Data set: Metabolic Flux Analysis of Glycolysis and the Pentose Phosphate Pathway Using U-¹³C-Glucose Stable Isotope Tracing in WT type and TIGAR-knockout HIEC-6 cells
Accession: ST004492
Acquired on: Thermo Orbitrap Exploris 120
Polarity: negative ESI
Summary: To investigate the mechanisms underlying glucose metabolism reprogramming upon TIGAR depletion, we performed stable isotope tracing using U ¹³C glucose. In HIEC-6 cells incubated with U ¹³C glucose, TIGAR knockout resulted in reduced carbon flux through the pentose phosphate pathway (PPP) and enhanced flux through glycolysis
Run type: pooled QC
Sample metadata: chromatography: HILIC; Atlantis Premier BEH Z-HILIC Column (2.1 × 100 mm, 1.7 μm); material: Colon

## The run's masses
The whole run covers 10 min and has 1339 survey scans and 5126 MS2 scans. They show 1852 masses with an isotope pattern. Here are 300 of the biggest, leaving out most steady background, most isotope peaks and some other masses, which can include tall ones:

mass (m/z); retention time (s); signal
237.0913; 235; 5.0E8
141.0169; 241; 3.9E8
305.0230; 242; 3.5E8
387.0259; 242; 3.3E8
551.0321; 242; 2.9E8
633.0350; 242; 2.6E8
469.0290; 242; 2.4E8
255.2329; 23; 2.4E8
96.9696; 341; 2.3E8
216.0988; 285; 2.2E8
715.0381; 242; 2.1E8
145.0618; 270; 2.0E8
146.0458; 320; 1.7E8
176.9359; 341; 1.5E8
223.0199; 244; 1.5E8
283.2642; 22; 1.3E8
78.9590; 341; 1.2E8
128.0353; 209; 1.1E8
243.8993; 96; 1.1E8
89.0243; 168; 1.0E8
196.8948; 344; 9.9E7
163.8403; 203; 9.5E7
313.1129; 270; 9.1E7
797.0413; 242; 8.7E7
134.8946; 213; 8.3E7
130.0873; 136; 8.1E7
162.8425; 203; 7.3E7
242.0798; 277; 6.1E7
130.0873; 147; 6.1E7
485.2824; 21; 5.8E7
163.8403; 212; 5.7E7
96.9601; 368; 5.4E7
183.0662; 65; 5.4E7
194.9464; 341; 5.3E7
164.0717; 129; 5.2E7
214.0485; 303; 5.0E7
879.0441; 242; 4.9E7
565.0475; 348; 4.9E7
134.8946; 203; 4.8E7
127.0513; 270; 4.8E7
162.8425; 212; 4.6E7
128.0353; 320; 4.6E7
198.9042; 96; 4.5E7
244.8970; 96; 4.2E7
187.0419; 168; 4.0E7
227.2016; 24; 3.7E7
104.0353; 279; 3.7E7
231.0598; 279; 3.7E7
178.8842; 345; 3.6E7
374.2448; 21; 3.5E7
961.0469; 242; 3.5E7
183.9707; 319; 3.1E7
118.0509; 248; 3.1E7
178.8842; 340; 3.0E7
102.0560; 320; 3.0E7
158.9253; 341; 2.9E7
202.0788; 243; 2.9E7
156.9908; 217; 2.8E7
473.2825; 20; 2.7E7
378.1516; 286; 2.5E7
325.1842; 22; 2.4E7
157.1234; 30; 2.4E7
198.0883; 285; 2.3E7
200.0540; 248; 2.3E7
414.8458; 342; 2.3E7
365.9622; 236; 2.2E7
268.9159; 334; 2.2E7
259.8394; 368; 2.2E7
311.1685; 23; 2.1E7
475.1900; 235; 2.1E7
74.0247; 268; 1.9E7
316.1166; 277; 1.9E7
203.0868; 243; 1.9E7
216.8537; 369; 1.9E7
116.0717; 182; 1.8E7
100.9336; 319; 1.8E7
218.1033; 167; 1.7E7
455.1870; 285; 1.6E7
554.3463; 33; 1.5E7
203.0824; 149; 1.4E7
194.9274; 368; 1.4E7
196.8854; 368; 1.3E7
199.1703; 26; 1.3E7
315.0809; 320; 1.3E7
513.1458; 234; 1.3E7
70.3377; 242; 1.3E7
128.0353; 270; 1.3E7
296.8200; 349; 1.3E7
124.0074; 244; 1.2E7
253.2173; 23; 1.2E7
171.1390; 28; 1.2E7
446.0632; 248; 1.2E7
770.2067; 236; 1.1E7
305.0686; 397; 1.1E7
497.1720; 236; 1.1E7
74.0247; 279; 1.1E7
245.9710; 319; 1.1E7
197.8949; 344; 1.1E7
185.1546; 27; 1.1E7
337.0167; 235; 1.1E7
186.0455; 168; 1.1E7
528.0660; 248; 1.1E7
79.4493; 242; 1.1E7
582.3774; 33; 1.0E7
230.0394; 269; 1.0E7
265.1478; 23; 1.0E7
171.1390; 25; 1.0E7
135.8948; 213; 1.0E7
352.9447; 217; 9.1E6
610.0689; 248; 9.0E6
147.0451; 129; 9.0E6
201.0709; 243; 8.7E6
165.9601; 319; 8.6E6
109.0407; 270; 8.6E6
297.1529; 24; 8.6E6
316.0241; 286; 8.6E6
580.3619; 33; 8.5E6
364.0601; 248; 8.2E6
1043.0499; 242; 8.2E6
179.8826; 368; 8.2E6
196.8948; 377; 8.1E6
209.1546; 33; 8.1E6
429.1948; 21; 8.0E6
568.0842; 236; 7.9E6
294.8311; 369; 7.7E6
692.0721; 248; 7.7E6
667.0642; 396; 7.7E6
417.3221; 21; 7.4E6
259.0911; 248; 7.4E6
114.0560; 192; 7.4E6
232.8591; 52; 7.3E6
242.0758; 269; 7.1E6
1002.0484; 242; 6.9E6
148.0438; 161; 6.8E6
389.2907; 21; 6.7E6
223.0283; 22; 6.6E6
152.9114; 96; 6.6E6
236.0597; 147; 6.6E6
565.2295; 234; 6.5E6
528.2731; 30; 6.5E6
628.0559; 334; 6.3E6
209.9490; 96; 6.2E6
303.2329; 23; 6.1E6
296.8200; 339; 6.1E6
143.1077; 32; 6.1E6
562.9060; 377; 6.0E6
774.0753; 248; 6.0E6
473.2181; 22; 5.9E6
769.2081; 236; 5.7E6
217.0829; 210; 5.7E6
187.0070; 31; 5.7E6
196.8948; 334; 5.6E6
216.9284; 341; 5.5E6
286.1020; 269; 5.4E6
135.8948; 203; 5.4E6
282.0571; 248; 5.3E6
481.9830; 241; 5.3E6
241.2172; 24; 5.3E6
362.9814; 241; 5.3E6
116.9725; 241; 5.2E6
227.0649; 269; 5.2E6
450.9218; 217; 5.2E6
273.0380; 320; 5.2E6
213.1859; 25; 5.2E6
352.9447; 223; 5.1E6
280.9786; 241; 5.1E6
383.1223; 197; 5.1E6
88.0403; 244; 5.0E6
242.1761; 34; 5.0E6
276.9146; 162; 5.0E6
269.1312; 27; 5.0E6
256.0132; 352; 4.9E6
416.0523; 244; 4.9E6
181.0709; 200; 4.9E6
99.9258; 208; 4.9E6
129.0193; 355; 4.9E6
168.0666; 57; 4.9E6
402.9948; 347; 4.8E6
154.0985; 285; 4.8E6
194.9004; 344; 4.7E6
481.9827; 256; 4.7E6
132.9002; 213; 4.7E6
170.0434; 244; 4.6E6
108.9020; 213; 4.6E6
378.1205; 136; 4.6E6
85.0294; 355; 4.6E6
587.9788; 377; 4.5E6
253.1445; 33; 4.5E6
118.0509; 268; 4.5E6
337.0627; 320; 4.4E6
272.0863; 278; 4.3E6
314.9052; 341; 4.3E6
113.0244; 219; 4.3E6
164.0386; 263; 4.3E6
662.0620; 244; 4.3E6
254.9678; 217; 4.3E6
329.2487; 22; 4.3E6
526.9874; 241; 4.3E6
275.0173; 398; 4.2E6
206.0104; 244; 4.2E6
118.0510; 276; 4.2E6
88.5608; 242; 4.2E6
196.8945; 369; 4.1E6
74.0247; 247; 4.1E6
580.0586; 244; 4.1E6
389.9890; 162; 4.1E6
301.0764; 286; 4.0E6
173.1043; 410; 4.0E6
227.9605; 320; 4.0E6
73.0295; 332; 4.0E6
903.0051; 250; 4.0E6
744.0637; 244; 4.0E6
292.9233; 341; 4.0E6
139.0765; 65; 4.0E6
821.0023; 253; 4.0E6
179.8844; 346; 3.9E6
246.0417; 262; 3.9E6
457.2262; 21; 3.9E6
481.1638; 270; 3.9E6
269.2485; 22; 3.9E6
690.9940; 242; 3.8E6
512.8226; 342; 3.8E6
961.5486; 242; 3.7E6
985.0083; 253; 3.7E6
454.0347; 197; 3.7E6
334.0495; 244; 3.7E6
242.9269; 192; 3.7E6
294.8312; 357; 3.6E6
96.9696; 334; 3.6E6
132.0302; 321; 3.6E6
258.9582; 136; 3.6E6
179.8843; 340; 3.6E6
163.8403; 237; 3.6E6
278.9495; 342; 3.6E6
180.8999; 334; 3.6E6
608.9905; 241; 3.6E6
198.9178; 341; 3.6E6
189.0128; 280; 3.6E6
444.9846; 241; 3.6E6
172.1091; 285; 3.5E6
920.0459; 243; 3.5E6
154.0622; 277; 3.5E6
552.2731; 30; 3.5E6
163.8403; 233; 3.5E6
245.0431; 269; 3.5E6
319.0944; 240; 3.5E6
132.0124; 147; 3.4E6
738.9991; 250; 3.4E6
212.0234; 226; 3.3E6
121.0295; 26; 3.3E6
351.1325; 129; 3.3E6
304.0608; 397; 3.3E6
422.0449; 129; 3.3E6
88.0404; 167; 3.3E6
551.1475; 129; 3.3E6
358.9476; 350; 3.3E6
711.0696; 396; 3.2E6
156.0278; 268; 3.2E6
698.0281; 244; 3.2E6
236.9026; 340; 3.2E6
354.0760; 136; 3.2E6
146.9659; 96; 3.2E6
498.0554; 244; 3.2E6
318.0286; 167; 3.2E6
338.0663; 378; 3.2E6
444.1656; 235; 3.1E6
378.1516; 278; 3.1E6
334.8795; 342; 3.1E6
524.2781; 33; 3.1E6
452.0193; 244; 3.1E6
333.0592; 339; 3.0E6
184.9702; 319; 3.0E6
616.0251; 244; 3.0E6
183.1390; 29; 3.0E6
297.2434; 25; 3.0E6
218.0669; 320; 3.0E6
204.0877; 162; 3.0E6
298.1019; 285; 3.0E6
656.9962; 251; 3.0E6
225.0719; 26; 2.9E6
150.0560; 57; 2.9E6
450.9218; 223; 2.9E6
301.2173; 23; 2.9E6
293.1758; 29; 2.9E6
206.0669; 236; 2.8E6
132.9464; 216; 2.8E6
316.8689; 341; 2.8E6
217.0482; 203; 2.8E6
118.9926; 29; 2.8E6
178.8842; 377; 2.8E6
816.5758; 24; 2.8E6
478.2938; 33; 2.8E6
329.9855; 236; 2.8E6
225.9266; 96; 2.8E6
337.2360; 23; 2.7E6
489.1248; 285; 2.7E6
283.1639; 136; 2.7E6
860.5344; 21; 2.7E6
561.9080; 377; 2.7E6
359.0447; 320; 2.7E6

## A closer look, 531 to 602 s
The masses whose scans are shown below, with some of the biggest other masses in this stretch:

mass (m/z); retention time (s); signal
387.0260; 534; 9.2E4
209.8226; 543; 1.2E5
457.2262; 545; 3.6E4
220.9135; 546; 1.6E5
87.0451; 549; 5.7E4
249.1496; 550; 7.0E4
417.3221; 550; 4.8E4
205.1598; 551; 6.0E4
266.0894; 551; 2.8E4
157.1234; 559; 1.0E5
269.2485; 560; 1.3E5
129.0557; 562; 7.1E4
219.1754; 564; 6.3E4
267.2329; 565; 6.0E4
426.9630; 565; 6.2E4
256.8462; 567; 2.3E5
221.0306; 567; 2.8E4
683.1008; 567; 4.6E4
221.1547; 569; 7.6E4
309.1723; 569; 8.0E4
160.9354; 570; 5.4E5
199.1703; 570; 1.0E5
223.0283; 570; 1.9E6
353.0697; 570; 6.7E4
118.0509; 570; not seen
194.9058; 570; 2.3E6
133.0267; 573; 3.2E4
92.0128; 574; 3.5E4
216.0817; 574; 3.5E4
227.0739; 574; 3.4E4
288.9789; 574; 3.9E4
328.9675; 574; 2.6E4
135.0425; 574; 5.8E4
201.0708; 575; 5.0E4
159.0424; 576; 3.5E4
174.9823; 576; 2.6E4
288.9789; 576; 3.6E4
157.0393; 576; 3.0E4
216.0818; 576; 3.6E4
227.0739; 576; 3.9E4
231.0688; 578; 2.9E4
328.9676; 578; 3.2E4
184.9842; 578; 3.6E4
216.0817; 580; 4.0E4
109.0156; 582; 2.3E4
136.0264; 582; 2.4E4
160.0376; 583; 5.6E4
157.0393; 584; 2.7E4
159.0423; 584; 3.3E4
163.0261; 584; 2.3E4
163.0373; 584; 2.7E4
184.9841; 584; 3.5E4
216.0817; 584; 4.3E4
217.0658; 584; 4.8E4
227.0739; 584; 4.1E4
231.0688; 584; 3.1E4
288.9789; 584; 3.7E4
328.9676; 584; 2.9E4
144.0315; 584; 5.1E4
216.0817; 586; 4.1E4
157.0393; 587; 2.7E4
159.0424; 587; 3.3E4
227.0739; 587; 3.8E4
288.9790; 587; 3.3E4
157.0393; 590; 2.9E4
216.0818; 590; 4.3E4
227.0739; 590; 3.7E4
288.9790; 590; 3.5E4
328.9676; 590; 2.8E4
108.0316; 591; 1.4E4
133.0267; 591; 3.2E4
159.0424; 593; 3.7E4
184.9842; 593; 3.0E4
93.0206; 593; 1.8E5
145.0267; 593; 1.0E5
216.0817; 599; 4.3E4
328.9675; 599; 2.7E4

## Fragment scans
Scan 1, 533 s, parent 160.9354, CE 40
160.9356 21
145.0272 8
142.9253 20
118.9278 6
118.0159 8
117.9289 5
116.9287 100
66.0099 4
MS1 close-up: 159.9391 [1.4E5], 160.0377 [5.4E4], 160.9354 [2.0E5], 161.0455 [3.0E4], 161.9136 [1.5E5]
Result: Reads as inorganic or metal-containing ion.

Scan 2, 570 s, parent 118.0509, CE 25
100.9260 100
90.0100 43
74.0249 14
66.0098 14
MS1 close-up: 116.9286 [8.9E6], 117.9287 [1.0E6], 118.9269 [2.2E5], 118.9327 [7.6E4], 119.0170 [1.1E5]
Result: Ion formula C4H8NO3-; adduct and structure open.

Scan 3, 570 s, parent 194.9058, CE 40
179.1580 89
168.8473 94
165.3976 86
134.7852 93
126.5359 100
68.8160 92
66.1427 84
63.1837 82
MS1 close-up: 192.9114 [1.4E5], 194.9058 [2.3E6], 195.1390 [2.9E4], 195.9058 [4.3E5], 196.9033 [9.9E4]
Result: Reads as inorganic or metal-containing ion. A better scan would help confirm this.

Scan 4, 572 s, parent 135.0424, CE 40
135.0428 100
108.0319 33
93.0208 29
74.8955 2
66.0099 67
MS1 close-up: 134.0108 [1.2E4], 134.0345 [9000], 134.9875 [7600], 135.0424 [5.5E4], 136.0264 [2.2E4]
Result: Likely formula C4H4N6 ([M-H]-, ion C4H3N6-).
Possible structures for C4H4N6 [M-H]- (probability):
  [1,2,4]triazolo[1,5-a][1,3,5]triazin-7-amine, Nc1ncnc2ncnn12 (8%)
  4,6-diamino-1,3,5-triazine-2-carbonitrile, N#Cc1nc(N)nc(N)n1 (4%)
  something else (88%)

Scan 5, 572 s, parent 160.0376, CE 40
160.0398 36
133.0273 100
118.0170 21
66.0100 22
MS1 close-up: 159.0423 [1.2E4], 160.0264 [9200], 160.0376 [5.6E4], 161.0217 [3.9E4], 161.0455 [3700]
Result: Likely formula C5H3N7 ([M-H]-, ion C5H2N7-).
Possible structures for C5H3N7 [M-H]- (probability):
  N#CNc1nc(N)nc(C#N)n1 (in silico) (13%)
  [4-(cyanoamino)-1,3,5-triazin-2-yl]cyanamide, N#CNc1ncnc(NC#N)n1 (6%)
  N#Cc1nnc2ncnn2c1N (4%)
  N#Cc1nc(-n2cnnc2)n[nH]1 (in silico) (3%)
  something else (74%)

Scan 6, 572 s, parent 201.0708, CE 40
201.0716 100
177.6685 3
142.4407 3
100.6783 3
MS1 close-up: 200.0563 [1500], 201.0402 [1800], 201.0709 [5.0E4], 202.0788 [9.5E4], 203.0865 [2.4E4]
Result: Tentative composition C16H9-. May be an in-source fragment.

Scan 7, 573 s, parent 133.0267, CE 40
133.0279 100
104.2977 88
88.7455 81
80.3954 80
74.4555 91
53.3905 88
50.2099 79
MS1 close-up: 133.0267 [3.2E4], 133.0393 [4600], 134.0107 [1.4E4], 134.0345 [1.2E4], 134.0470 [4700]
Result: Ion formula C4HN6-; adduct and structure open. May be an in-source fragment. Some main peaks are unassigned, so the spectrum may be mixed.

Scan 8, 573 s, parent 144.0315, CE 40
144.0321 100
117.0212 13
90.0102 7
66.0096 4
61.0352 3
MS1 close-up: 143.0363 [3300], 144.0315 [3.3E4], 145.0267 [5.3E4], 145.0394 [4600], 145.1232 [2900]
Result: Likely formula C6H3N5 ([M-H]-, ion C6H2N5-).
Possible structures for C6H3N5 [M-H]- (probability):
  7H-purine-6-carbonitrile, N#Cc1ncnc2nc[nH]c12 (11%)
  something else (89%)
Peaks:
  90.0102 C4N3- (C2H2N2 lost)
  144.0321 precursor

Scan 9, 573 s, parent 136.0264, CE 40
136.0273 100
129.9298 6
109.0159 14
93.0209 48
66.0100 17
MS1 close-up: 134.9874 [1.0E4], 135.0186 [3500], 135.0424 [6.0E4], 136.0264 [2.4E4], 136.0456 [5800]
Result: Likely formula C4H3N5O ([M-H]-, ion C4H2N5O-).

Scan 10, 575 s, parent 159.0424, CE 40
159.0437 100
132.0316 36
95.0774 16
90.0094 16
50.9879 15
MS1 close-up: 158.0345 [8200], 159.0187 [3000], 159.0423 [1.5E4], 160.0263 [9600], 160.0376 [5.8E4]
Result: Likely formula C6H4N6 ([M-H]-, ion C6H3N6-).
Possible structures for C6H4N6 [M-H]- (probability):
  4-amino-2H-pyrazolo[3,4-d]pyrimidine-3-carbonitrile, N#Cc1[nH]nc2ncnc(N)c12 (48%)
  6-aminopurine-7-carbonitrile, N#Cn1cnc2ncnc(N)c21 (6%)
  Nc1nc2ncnc3ncn1c32 (4%)
  something else (42%)
Peaks:
  90.0094 C4N3- (C2H3N3 lost)
  159.0437 precursor

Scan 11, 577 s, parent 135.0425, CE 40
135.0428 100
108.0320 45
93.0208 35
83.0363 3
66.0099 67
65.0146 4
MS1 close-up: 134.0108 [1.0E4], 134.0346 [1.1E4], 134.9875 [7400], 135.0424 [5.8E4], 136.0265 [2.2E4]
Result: Likely formula C4H4N6 ([M-H]-, ion C4H3N6-).
Possible structures for C4H4N6 [M-H]- (probability):
  [1,2,4]triazolo[1,5-a][1,3,5]triazin-7-amine, Nc1ncnc2ncnn12 (8%)
  4,6-diamino-1,3,5-triazine-2-carbonitrile, N#Cc1nc(N)nc(N)n1 (4%)
  something else (88%)

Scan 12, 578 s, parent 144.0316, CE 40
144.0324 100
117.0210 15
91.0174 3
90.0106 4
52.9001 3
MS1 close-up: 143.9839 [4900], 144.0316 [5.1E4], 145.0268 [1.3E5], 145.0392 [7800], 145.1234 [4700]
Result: Likely formula C6H3N5 ([M-H]-, ion C6H2N5-).
Possible structures for C6H3N5 [M-H]- (probability):
  7H-purine-6-carbonitrile, N#Cc1ncnc2nc[nH]c12 (37%)
  something else (63%)
Peaks:
  90.0106 C4N3- (C2H2N2 lost)
  91.0174 C4HN3-•
  144.0324 precursor

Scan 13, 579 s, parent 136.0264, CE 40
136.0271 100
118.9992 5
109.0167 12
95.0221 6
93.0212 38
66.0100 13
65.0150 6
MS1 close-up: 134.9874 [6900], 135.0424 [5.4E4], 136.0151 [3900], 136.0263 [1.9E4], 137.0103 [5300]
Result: Likely formula C4H3N5O ([M-H]-, ion C4H2N5O-).
Peaks:
  65.0150 C3HN2- (CHN3O lost)
  136.0271 precursor

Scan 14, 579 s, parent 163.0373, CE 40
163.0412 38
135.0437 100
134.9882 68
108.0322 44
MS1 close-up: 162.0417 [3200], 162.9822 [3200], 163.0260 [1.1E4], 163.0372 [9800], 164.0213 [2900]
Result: Ion formula C5H3N6O-; adduct and structure open. Another ion of the same compound would help confirm this. The spectrum may be mixed.

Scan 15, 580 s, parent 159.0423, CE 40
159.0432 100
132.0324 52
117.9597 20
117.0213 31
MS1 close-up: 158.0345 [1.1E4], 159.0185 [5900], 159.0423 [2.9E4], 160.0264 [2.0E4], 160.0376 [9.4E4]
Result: Likely formula C6H4N6 ([M-H]-, ion C6H3N6-).
Possible structures for C6H4N6 [M-H]- (probability):
  4-amino-2H-pyrazolo[3,4-d]pyrimidine-3-carbonitrile, N#Cc1[nH]nc2ncnc(N)c12 (28%)
  6-aminopurine-7-carbonitrile, N#Cn1cnc2ncnc(N)c21 (3%)
  something else (69%)

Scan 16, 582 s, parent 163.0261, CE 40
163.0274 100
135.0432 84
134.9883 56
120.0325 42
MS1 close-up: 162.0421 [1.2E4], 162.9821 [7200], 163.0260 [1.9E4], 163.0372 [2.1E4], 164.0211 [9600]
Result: Tentative composition C6H3N4O2-. Some main peaks are unassigned, so the spectrum may be mixed. The spectrum may be mixed.

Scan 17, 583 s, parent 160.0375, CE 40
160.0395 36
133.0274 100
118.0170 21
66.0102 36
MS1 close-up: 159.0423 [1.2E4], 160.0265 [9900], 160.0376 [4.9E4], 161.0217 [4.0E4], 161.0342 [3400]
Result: Likely formula C5H3N7 ([M-H]-, ion C5H2N7-).
Possible structures for C5H3N7 [M-H]- (probability):
  N#CNc1nc(N)nc(C#N)n1 (in silico) (13%)
  [4-(cyanoamino)-1,3,5-triazin-2-yl]cyanamide, N#CNc1ncnc(NC#N)n1 (6%)
  N#Cc1nnc2ncnn2c1N (4%)
  N#Cc1nc(-n2cnnc2)n[nH]1 (in silico) (3%)
  something else (74%)

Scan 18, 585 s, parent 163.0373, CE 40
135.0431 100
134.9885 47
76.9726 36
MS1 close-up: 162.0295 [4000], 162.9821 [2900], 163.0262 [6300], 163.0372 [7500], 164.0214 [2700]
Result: Ion formula C5H3N6O-; adduct and structure open. Another ion of the same compound would help confirm this.

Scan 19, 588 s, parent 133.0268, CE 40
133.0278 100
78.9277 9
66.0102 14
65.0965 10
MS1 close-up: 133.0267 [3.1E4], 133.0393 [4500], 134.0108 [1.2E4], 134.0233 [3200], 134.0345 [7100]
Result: Tentative composition C4HN6-. May be an in-source fragment.

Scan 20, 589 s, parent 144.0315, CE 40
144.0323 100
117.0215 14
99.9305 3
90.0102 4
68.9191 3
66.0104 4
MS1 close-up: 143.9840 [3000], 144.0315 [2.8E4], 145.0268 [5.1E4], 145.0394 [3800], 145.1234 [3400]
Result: Likely formula C6H3N5 ([M-H]-, ion C6H2N5-).
Possible structures for C6H3N5 [M-H]- (probability):
  7H-purine-6-carbonitrile, N#Cc1ncnc2nc[nH]c12 (11%)
  something else (89%)
Peaks:
  90.0102 C4N3- (C2H2N2 lost)
  144.0323 precursor

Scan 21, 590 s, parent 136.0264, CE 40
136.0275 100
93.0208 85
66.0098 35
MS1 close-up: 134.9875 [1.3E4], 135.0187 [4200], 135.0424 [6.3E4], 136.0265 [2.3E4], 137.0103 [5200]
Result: Likely formula C4H3N5O ([M-H]-, ion C4H2N5O-).

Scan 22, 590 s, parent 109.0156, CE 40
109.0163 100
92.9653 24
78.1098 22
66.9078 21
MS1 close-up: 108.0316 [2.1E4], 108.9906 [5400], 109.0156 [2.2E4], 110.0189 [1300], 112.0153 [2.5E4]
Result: Tentative composition C3HN4O-. A better scan would help confirm this.

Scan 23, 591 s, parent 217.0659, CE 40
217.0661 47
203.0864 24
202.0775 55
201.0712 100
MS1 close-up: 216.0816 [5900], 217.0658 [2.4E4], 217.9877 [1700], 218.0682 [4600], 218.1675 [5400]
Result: Tentative composition C16H9O-.

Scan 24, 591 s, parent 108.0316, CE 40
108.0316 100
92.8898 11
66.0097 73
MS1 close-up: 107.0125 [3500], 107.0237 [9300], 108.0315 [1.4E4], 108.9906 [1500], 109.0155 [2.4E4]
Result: Ion formula C3H2N5-; adduct and structure open. May be an in-source fragment.

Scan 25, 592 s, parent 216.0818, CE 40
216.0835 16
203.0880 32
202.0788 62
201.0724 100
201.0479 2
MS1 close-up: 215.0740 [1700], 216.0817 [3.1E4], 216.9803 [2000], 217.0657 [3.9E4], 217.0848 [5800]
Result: Tentative composition C16H10N-. A better scan would help confirm this.

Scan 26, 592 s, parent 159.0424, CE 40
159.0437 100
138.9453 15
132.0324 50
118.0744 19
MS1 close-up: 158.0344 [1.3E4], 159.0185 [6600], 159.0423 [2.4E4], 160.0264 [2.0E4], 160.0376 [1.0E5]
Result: Likely formula C6H4N6 ([M-H]-, ion C6H3N6-).
Possible structures for C6H4N6 [M-H]- (probability):
  4-amino-2H-pyrazolo[3,4-d]pyrimidine-3-carbonitrile, N#Cc1[nH]nc2ncnc(N)c12 (40%)
  4-aminopyrazolo[5,1-c][1,2,4]triazine-3-carbonitrile, N#Cc1nnc2ccnn2c1N (3%)
  something else (57%)

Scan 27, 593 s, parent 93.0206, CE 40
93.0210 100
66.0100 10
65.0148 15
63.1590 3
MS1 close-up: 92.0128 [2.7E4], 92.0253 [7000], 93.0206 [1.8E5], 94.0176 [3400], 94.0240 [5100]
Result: Likely formula C3H2N4 ([M-H]-, ion C3HN4-).

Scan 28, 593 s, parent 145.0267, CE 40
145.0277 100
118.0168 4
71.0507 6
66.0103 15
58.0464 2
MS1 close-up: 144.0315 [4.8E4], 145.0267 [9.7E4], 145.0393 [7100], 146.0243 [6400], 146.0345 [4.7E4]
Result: Likely formula C5H2N6 ([M-H]-, ion C5HN6-).

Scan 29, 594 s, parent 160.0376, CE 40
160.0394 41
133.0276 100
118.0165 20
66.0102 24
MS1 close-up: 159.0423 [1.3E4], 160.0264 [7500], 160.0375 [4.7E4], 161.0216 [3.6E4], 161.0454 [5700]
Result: Likely formula C5H3N7 ([M-H]-, ion C5H2N7-).
Possible structures for C5H3N7 [M-H]- (probability):
  N#CNc1nc(N)nc(C#N)n1 (in silico) (13%)
  [4-(cyanoamino)-1,3,5-triazin-2-yl]cyanamide, N#CNc1ncnc(NC#N)n1 (6%)
  N#Cc1nnc2ncnn2c1N (4%)
  N#Cc1nc(-n2cnnc2)n[nH]1 (in silico) (3%)
  something else (74%)

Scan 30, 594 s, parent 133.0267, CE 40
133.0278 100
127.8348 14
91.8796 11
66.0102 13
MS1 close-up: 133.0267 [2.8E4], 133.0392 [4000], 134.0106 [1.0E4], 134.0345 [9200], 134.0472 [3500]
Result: Ion formula C4HN6-; adduct and structure open. May be an in-source fragment.

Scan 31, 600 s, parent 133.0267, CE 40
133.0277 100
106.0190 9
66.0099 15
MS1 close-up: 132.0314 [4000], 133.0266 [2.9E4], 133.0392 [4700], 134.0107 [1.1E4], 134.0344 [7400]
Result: Ion formula C4HN6-; adduct and structure open. May be an in-source fragment.

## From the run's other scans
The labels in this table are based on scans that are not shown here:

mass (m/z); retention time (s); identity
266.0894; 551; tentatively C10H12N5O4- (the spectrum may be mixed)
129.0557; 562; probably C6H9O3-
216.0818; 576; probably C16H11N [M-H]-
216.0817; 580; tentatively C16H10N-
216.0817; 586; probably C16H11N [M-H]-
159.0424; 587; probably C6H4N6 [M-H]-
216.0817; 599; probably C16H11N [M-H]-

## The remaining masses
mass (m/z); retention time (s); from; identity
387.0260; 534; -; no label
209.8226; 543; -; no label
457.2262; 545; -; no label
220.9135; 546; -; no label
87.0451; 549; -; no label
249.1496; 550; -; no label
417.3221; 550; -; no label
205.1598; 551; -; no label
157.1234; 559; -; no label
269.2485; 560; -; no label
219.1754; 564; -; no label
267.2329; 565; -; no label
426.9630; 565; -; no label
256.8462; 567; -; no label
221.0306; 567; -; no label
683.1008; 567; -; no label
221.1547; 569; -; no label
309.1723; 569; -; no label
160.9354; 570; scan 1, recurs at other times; probably an inorganic or metal-containing ion (perhaps background, or a peak's tail)
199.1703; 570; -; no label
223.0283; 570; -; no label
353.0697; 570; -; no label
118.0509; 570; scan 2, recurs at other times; probably C4H8NO3- (not in the survey scan, so doubtful) (perhaps background, or a peak's tail)
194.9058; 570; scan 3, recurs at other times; probably an inorganic or metal-containing ion (perhaps background, or a peak's tail)
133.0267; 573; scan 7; probably C4HN6- (the spectrum may be mixed)
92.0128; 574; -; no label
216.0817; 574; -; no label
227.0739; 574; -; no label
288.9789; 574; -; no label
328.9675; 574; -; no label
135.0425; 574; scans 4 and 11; probably C4H4N6 [M-H]-
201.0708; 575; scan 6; tentatively C16H9-
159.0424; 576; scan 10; probably C6H4N6 [M-H]-
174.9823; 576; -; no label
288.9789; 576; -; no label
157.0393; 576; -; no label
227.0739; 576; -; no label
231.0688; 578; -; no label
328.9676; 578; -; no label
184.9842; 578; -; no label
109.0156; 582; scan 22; tentatively C3HN4O-
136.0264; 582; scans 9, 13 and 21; probably C4H3N5O [M-H]-
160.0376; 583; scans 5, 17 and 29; probably C5H3N7 [M-H]-
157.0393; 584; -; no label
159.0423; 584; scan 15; probably C6H4N6 [M-H]-
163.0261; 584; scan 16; tentatively C6H3N4O2- (the spectrum may be mixed)
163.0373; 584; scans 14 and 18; probably C5H3N6O- (the spectrum may be mixed)
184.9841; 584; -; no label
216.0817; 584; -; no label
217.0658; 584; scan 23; tentatively C16H9O-
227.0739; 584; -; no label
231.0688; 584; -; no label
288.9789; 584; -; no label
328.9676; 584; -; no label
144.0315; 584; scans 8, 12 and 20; probably C6H3N5 [M-H]-
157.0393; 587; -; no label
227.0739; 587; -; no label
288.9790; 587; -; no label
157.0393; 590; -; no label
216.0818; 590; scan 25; tentatively C16H10N-
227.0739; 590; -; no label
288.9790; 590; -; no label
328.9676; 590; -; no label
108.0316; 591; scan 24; probably C3H2N5-
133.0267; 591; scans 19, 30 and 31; tentatively C4HN6-
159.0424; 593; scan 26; probably C6H4N6 [M-H]-
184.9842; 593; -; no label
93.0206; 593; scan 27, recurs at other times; probably C3H2N4 [M-H]- (perhaps background, or a peak's tail)
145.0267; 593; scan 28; probably C5H2N6 [M-H]-
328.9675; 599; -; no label